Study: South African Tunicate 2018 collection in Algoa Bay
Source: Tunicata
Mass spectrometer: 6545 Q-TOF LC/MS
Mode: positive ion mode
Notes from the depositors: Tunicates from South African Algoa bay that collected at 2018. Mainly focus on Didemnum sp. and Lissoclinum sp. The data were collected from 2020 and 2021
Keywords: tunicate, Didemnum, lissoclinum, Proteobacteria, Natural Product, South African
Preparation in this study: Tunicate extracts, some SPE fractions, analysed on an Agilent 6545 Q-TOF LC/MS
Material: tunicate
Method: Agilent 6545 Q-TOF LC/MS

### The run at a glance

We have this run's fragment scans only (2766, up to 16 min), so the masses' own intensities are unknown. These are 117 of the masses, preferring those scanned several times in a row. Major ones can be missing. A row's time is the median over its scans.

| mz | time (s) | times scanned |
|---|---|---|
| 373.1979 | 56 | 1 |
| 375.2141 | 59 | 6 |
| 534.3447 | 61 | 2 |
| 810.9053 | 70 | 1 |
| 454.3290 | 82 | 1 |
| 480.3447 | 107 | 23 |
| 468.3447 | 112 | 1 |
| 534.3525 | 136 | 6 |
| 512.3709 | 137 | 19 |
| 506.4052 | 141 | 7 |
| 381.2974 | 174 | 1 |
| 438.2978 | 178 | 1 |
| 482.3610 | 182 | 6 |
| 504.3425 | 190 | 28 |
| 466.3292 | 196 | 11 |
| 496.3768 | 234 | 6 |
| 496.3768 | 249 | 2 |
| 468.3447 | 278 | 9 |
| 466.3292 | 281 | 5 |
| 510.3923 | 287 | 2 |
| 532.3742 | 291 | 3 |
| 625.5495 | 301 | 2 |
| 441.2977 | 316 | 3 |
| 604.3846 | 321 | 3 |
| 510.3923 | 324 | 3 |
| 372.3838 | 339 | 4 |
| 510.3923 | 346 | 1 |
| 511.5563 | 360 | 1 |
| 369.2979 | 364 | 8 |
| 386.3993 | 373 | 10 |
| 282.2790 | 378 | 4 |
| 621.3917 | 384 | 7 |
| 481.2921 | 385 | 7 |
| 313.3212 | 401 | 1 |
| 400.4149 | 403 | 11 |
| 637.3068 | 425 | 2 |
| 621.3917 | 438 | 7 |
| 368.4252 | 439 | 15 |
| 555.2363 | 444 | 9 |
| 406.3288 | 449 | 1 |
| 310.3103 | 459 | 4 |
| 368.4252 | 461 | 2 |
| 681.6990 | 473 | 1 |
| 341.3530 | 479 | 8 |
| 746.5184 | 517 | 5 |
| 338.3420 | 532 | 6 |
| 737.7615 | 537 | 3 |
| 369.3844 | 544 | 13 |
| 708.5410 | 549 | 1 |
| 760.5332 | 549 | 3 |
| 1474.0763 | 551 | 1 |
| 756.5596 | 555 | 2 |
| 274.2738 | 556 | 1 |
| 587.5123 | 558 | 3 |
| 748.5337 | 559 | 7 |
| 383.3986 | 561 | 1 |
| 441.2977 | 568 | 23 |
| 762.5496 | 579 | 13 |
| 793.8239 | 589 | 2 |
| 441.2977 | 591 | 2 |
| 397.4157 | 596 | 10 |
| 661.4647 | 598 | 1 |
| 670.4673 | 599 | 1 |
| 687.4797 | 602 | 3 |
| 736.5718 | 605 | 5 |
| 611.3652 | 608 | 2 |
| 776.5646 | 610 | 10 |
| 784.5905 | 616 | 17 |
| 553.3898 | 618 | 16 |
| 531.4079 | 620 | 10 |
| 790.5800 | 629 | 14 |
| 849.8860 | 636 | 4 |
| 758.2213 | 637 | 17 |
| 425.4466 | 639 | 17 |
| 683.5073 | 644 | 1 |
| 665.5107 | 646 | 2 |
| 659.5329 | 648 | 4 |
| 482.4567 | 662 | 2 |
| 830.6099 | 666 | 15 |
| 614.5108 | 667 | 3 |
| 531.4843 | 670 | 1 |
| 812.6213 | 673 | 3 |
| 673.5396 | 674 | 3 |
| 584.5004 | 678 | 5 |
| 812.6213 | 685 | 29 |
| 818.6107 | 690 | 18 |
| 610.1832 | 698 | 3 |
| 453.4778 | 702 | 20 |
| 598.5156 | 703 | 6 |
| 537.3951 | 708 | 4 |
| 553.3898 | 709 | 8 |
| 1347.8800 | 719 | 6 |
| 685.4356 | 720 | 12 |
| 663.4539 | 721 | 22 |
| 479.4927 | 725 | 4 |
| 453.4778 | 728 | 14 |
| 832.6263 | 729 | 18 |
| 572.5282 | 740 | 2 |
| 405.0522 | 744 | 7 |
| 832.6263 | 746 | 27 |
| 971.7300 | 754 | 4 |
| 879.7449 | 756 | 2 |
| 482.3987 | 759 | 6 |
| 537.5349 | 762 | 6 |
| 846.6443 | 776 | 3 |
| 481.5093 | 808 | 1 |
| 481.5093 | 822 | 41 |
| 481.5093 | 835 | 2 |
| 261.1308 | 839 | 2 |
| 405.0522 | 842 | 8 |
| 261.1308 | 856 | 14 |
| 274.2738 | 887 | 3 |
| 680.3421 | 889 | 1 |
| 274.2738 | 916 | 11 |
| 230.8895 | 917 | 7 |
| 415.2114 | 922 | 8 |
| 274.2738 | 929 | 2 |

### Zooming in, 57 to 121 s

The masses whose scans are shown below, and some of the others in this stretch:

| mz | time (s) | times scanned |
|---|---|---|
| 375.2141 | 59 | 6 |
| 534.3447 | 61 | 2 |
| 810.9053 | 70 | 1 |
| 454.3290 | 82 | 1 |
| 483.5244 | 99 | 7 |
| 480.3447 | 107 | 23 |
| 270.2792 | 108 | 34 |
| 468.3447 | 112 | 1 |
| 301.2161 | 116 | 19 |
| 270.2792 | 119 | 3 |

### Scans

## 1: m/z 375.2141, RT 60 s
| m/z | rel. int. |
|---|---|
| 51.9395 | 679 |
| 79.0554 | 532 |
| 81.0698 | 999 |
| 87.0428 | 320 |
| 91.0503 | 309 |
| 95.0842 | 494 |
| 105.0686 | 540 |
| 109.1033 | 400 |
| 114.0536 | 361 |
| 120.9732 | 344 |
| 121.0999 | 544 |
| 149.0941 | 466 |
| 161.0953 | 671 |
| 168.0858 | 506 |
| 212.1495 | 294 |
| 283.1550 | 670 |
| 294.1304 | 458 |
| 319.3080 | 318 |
Tentative composition C20H32NaO5+.

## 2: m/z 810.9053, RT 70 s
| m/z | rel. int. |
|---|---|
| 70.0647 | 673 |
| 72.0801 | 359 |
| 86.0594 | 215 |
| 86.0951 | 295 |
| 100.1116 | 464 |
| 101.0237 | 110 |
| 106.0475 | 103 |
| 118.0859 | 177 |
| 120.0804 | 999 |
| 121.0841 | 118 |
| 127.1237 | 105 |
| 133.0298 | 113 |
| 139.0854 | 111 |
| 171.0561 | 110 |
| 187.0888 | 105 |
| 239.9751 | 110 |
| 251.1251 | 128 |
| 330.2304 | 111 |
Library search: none. No confident formula. Small ions: 127.1237 C7H15N2+, 120.0804 C8H10N+, 118.0859 C5H12NO2+, 101.0237 C4H5O3+, 100.1116 C6H14N+, 86.0594 C4H8NO+, 72.0801 C4H10N+, 70.0647 C4H8N+.

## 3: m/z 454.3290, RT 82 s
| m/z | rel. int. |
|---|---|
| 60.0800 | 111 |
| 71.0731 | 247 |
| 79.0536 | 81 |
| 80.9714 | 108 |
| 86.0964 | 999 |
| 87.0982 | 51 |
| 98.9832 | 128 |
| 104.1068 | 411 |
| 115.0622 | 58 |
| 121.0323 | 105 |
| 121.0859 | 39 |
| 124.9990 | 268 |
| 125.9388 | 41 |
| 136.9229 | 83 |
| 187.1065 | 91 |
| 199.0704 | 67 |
Ion formula C22H49NO6P+; adduct and structure open. (p = 1.00). Class: Glycerophospholipids.
Peak assignments:
- 60.0800 C3H10N+
- 79.0536 C6H7+
- 86.0964 C5H12N+
- 98.9832 H4O4P+
- 104.1068 C5H14NO+
- 124.9990 C2H6O4P+

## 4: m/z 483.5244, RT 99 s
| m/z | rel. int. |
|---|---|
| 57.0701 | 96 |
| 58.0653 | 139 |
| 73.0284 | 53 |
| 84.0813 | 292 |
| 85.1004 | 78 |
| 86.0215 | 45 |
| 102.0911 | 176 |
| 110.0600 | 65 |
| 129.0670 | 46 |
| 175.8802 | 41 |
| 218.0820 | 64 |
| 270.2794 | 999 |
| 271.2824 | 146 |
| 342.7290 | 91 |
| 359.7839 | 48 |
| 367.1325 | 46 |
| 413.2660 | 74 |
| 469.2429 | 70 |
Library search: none. Formula candidates: C31H67N2O+, score 0.42. Small ions: 85.1004 C6H13+, 84.0813 C5H10N+, 73.0284 C3H5O2+, 58.0653 C3H8N+, 57.0701 C4H9+.

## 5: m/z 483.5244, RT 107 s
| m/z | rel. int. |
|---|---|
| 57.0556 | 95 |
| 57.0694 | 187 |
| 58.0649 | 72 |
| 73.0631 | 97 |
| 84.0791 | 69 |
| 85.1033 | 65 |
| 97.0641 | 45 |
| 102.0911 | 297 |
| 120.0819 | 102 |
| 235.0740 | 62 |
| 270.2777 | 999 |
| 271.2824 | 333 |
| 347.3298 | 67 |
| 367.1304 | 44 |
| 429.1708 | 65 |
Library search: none. No confident formula. Small ions: 58.0649 C3H8N+, 57.0694 C4H9+.

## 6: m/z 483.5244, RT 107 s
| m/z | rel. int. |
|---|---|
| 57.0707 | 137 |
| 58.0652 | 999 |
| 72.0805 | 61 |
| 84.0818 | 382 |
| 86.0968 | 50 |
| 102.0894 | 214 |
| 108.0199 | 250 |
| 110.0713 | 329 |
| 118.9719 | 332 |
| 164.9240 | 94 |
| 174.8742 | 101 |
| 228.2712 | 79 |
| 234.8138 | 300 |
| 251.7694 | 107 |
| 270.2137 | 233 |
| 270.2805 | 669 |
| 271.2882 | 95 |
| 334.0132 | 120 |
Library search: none. No confident formula. Small ions: 72.0805 C4H10N+, 58.0652 C3H8N+, 57.0707 C4H9+.

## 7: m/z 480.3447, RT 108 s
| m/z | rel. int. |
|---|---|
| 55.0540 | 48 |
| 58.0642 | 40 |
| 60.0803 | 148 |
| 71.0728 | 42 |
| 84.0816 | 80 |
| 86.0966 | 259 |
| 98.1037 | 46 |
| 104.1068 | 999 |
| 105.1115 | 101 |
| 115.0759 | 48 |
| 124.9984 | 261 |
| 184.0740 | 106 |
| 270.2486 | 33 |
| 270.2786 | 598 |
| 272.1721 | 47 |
Likely the lipid LPC O-16:1 (C24H50NO6P, [M+H]+). (p = 0.74).
Peak assignments:
- 55.0540 C4H7+
- 60.0803 C3H10N+
- 84.0816 C5H10N+
- 86.0966 C5H12N+
- 104.1068 C5H14NO+
- 115.0759 C6H11O2+
- 184.0740 C5H15NO4P+
- 270.2786 C17H36NO+

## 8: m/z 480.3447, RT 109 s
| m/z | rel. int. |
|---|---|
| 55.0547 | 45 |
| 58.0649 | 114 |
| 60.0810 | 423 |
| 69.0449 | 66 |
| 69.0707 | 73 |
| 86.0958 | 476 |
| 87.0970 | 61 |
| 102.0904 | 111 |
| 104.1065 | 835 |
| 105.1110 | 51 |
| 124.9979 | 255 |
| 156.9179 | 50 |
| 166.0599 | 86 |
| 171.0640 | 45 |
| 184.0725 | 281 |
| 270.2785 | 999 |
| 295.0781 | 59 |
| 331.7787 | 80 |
Likely the lipid LPC O-16:1 (C24H50NO6P, [M+H]+). (p = 0.74).
Peak assignments:
- 55.0547 C4H7+
- 58.0649 C3H8N+
- 60.0810 C3H10N+
- 69.0707 C5H9+
- 86.0958 C5H12N+
- 102.0904 C5H12NO+
- 104.1065 C5H14NO+
- 184.0725 C5H15NO4P+
- 270.2785 C17H36NO+

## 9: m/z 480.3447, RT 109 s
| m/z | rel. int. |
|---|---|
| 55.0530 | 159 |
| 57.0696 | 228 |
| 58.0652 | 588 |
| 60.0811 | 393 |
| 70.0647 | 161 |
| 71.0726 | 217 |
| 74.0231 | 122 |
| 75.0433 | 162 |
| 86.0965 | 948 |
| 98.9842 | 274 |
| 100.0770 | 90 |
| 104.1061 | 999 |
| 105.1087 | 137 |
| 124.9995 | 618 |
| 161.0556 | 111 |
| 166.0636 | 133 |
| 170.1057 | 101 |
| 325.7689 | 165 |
Tentatively the lipid LPC O-16:1 (C24H51NO6P, [M]+). (p = 0.57).
Peak assignments:
- 57.0696 C4H9+
- 58.0652 C3H8N+
- 60.0811 C3H10N+
- 70.0647 C4H8N+
- 74.0231 C2H4NO2+
- 75.0433 C3H7O2+
- 86.0965 C5H12N+
- 98.9842 H4O4P+
- 104.1061 C5H14NO+
- 124.9995 C2H6O4P+
- 166.0636 C5H13NO3P+

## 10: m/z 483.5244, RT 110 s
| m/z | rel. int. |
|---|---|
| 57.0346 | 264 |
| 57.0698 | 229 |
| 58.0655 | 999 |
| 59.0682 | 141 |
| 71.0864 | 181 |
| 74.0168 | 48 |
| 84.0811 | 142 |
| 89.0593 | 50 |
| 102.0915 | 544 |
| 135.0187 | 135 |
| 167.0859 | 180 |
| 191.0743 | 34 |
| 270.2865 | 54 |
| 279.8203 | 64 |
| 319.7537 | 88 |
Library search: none. Formula candidates: C31H67N2O+, score 0.65. The first would be C31H66N2O as [M+H]+. Assuming C31H67N2O+: fragment formulas: 102.0915 C5H12NO+, 84.0811 C5H10N+, 71.0864 C5H11+, 58.0655 C3H8N+, 57.0698 C4H9+.

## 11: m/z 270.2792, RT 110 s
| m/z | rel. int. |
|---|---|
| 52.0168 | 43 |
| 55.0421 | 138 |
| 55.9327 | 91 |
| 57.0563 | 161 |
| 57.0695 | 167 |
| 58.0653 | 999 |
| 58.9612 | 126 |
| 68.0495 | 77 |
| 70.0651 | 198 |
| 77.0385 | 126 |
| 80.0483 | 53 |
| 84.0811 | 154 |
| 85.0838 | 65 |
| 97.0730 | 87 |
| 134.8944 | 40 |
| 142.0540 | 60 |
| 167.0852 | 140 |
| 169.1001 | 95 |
Tentative composition C17H36NO+. May be an in-source fragment. (p = 0.89).
Peak assignments:
- 57.0695 C4H9+
- 58.0653 C3H8N+
- 68.0495 C4H6N+
- 70.0651 C4H8N+
- 84.0811 C5H10N+

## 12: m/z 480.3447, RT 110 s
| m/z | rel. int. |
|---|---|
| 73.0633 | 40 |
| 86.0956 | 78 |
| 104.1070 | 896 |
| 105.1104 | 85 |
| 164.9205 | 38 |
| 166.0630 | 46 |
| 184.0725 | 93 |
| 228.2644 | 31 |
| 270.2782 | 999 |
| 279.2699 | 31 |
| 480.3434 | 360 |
Likely the lipid LPC O-16:1 (C24H50NO6P, [M+H]+). (p = 0.78).
Peak assignments:
- 86.0956 C5H12N+
- 104.1070 C5H14NO+
- 166.0630 C5H13NO3P+
- 184.0725 C5H15NO4P+
- 270.2782 C17H36NO+
- 480.3434 C24H51NO6P+ precursor

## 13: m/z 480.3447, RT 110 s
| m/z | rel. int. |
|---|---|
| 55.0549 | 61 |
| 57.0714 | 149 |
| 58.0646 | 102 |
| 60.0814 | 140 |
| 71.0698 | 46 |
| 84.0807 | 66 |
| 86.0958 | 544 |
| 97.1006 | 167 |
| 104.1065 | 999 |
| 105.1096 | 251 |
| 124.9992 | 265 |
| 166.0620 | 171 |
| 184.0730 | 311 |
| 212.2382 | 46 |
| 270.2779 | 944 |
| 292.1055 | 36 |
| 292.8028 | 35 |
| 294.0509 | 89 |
Likely the lipid LPC O-16:1 (C24H50NO6P, [M+H]+). (p = 0.74).
Peak assignments:
- 55.0549 C4H7+
- 58.0646 C3H8N+
- 60.0814 C3H10N+
- 84.0807 C5H10N+
- 86.0958 C5H12N+
- 97.1006 C7H13+
- 104.1065 C5H14NO+
- 124.9992 C2H6O4P+
- 166.0620 C5H13NO3P+
- 184.0730 C5H15NO4P+
- 212.2382 C14H30N+
- 270.2779 C17H36NO+

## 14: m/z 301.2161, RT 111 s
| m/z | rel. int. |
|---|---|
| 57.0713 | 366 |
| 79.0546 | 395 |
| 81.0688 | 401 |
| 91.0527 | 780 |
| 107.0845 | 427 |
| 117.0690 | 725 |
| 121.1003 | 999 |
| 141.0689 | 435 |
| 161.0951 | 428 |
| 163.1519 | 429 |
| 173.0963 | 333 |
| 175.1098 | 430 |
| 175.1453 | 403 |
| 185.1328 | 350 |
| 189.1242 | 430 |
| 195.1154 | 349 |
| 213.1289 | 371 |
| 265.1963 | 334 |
Ion formula C20H29O2+; adduct and structure open.

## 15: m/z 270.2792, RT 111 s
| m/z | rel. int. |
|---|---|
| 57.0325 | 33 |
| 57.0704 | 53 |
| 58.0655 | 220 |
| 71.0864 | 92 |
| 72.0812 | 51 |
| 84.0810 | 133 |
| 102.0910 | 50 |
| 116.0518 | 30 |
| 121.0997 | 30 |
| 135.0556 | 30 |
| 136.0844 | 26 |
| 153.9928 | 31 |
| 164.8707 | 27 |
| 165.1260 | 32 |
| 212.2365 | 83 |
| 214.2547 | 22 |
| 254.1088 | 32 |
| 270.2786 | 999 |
Ion formula C17H36NO+; adduct and structure open. This scan alone may not settle the call. (p = 0.98).
Peak assignments:
- 57.0325 C3H5O+
- 57.0704 C4H9+
- 58.0655 C3H8N+
- 71.0864 C5H11+
- 72.0812 C4H10N+
- 84.0810 C5H10N+
- 102.0910 C5H12NO+
- 212.2365 C14H30N+ (loss of C3H6O)
- 270.2786 C17H36NO+ precursor

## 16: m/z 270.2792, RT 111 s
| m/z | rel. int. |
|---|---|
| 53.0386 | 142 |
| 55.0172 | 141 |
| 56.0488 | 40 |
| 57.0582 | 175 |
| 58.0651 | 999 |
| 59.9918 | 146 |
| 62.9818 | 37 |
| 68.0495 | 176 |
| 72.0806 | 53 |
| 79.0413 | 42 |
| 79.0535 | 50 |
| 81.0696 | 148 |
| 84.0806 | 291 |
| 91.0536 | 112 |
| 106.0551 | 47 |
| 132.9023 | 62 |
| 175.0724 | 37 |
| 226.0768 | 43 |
Tentative composition C17H36NO+. May be an in-source fragment. (p = 0.75).
Peak assignments:
- 53.0386 C4H5+
- 55.0172 C3H3O+
- 56.0488 C3H6N+
- 58.0651 C3H8N+
- 68.0495 C4H6N+
- 72.0806 C4H10N+
- 79.0535 C6H7+
- 81.0696 C6H9+
- 84.0806 C5H10N+

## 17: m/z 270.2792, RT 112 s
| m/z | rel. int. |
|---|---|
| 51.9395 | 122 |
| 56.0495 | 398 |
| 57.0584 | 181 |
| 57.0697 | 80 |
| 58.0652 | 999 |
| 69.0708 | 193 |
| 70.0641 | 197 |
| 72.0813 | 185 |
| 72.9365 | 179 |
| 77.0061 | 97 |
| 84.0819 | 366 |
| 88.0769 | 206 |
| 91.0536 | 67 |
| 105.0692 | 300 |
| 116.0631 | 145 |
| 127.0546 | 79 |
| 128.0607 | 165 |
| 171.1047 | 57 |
Tentative composition C17H36NO+. May be an in-source fragment. (p = 0.86).
Peak assignments:
- 56.0495 C3H6N+
- 57.0697 C4H9+
- 58.0652 C3H8N+
- 69.0708 C5H9+
- 70.0641 C4H8N+
- 72.0813 C4H10N+

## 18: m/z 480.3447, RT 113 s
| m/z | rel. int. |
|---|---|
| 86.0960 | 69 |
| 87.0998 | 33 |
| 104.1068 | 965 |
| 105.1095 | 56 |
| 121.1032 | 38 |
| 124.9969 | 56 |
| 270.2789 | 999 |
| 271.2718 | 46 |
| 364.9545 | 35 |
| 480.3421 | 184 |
Likely the lipid LPC O-16:1 (C24H50NO6P, [M+H]+). (p = 0.79).
Peak assignments:
- 86.0960 C5H12N+
- 104.1068 C5H14NO+
- 270.2789 C17H36NO+
- 480.3421 C24H51NO6P+ precursor

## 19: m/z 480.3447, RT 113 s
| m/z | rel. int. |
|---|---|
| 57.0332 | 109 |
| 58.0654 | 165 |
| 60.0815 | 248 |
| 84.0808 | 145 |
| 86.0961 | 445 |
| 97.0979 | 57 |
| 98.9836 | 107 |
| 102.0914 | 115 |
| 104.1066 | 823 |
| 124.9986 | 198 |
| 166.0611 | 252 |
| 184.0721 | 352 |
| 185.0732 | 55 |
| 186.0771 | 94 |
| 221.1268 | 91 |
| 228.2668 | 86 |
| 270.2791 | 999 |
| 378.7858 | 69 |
Likely the lipid LPC O-16:1 (C24H50NO6P, [M+H]+). (p = 0.73).
Peak assignments:
- 57.0332 C3H5O+
- 58.0654 C3H8N+
- 60.0815 C3H10N+
- 84.0808 C5H10N+
- 86.0961 C5H12N+
- 98.9836 H4O4P+
- 102.0914 C5H12NO+
- 104.1066 C5H14NO+
- 270.2791 C17H36NO+

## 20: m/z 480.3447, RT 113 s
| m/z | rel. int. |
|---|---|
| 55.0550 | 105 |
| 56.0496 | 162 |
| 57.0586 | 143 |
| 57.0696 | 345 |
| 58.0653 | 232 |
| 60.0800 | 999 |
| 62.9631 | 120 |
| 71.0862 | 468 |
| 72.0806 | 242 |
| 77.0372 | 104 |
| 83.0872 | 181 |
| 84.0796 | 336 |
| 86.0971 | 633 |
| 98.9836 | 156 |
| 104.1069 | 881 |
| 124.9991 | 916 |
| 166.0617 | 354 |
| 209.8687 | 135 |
Likely formula C24H50NO6P ([M+H]+, ion C24H51NO6P+). (p = 0.82). Class: Glycerophospholipids.
Peak assignments:
- 55.0550 C4H7+
- 56.0496 C3H6N+
- 57.0696 C4H9+
- 58.0653 C3H8N+
- 60.0800 C3H10N+
- 71.0862 C5H11+
- 72.0806 C4H10N+
- 86.0971 C5H12N+
- 98.9836 H4O4P+
- 104.1069 C5H14NO+
- 124.9991 C2H6O4P+
- 166.0617 C5H13NO3P+

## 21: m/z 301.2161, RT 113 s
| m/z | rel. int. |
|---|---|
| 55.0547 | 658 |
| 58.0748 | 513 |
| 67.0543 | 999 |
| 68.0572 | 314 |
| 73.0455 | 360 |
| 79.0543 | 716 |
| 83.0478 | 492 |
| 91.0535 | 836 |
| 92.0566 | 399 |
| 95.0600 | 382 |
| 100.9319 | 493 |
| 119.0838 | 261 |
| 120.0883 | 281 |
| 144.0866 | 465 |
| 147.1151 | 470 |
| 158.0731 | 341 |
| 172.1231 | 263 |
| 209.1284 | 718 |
Ion formula C20H29O2+; adduct and structure open. Some main peaks are unassigned, so the spectrum may be mixed.

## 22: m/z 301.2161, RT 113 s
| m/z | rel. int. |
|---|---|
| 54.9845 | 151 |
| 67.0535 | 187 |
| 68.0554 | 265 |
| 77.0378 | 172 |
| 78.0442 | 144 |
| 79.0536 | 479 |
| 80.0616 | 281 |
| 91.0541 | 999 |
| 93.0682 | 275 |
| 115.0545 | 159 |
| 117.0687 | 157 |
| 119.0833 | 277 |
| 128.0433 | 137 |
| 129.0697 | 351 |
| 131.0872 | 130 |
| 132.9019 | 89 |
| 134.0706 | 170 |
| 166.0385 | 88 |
Likely formula C20H28O2 ([M+H]+, ion C20H29O2+). (p = 0.80).
Possible structures for C20H28O2 [M+H]+ (probability):
- Etynodiol, C#CC1(O)CCC2C3CCC4=CC(O)CCC4C3CCC21C (29%)
- Methandrostenolone, CC12C=CC(=O)C=C1CCC1C2CCC2(C)C1CCC2(C)O (6%)
- other (65%)
Peak assignments:
- 67.0535 C5H7+
- 77.0378 C6H5+
- 79.0536 C6H7+
- 91.0541 C7H7+
- 115.0545 C9H7+
- 129.0697 C10H9+

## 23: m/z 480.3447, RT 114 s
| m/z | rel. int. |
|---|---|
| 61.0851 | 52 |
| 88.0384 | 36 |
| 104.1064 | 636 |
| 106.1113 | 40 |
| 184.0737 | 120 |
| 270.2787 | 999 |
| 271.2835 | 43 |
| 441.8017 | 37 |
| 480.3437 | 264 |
Likely the lipid LPC O-16:1 (C24H50NO6P, [M+H]+). (p = 0.77).
Peak assignments:
- 104.1064 C5H14NO+
- 184.0737 C5H15NO4P+
- 270.2787 C17H36NO+
- 480.3437 C24H51NO6P+ precursor

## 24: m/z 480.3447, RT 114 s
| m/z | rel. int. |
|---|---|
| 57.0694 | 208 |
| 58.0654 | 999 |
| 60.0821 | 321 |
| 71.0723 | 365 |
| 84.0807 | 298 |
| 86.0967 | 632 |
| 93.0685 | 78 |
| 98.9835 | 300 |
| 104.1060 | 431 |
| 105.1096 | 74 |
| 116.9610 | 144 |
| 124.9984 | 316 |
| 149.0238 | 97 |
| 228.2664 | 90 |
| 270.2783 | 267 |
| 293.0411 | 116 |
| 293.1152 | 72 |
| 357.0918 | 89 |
Tentatively the lipid LPC O-16:1 (C24H51NO6P, [M]+). (p = 0.59).
Peak assignments:
- 57.0694 C4H9+
- 58.0654 C3H8N+
- 84.0807 C5H10N+
- 86.0967 C5H12N+
- 98.9835 H4O4P+
- 104.1060 C5H14NO+
- 116.9610 C2NO3P+•
- 149.0238 C8H5O3+
- 270.2783 C17H36NO+

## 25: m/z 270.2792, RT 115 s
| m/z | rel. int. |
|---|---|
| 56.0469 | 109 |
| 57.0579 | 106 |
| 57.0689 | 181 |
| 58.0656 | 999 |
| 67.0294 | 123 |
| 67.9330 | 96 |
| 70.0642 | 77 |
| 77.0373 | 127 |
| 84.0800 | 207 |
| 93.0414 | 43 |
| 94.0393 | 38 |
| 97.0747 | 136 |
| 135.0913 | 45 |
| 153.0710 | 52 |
Likely formula C17H36NO ([M]+, ion C17H36NO+). This scan alone may not settle the call. (p = 0.83).
Possible structures for C17H36NO [M]+ (probability):
- dodecyl-[(E)-3-hydroxyprop-1-enyl]-dimethylazanium, CCCCCCCCCCCC[N+](C)(C)C=CCO (24%)
- dodecyl-dimethyl-(oxiran-2-ylmethyl)azanium, CCCCCCCCCCCC[N+](C)(C)CC1CO1 (9%)
- dodecyl-dimethyl-(2-oxopropyl)azanium, CCCCCCCCCCCC[N+](C)(C)CC(C)=O (3%)
- other (64%)
Peak assignments:
- 57.0689 C4H9+
- 58.0656 C3H8N+
- 70.0642 C4H8N+
- 84.0800 C5H10N+

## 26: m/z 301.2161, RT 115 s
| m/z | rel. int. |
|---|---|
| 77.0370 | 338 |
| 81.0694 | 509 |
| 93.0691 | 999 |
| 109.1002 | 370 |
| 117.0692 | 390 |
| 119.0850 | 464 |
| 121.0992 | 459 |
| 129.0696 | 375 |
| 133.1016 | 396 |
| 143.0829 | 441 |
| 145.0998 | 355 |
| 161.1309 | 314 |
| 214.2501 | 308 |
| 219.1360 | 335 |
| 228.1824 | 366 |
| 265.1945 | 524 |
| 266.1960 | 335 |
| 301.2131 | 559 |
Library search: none. Formula candidates: C20H29O2+, score 0.69. Assuming C20H29O2+: peaks explained: 265.1945 C20H25+, 133.1016 C10H13+, 129.0696 C10H9+, 119.0850 C9H11+, 117.0692 C9H9+, 109.1002 C8H13+, 93.0691 C7H9+, 81.0694 C6H9+. Losses from the precursor: 2 H2O to 265.1945.

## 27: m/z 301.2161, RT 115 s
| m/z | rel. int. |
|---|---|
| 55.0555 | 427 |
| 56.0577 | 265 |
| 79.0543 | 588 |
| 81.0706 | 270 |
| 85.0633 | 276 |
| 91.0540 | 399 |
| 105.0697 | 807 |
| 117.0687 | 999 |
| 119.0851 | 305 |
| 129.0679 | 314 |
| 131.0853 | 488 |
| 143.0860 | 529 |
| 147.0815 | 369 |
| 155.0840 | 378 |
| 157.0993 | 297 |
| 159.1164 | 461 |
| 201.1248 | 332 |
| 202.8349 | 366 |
Ion formula C20H29O2+; adduct and structure open.

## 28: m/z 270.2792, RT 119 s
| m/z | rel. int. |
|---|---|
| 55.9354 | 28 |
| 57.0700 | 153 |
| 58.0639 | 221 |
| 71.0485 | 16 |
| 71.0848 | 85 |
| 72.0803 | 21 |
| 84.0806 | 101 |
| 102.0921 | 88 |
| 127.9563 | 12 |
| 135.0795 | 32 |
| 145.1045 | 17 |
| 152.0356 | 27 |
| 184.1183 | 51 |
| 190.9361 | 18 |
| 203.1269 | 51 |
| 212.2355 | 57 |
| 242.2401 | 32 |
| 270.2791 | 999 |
Tentative composition C17H36NO+. This scan alone may not settle the call.

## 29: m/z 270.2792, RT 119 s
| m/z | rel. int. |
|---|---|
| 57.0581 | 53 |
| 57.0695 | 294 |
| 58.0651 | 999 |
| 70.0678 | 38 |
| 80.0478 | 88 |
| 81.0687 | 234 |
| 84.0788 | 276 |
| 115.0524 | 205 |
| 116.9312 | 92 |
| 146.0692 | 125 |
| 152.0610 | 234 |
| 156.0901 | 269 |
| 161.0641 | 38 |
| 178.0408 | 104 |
Tentative composition C17H36NO+.

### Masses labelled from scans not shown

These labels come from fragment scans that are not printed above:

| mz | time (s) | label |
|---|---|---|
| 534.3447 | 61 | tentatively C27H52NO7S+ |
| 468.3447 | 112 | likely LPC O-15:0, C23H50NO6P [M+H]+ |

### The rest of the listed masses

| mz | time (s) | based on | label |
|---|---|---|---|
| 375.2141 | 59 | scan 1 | tentatively C20H32NaO5+ |
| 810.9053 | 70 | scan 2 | not assigned |
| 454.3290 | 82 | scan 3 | C22H49NO6P+ |
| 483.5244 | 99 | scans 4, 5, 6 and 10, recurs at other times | not assigned (perhaps background, or a peak's tail) |
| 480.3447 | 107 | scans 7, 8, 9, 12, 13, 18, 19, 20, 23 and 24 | likely LPC O-16:1, C24H50NO6P [M+H]+ |
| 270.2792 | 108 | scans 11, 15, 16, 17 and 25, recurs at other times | probably C17H36NO [M]+ (perhaps background, or a peak's tail) |
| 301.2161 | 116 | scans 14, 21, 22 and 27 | probably C20H28O2 [M+H]+ |
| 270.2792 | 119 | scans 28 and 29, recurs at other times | tentatively C17H36NO+ (perhaps background, or a peak's tail) |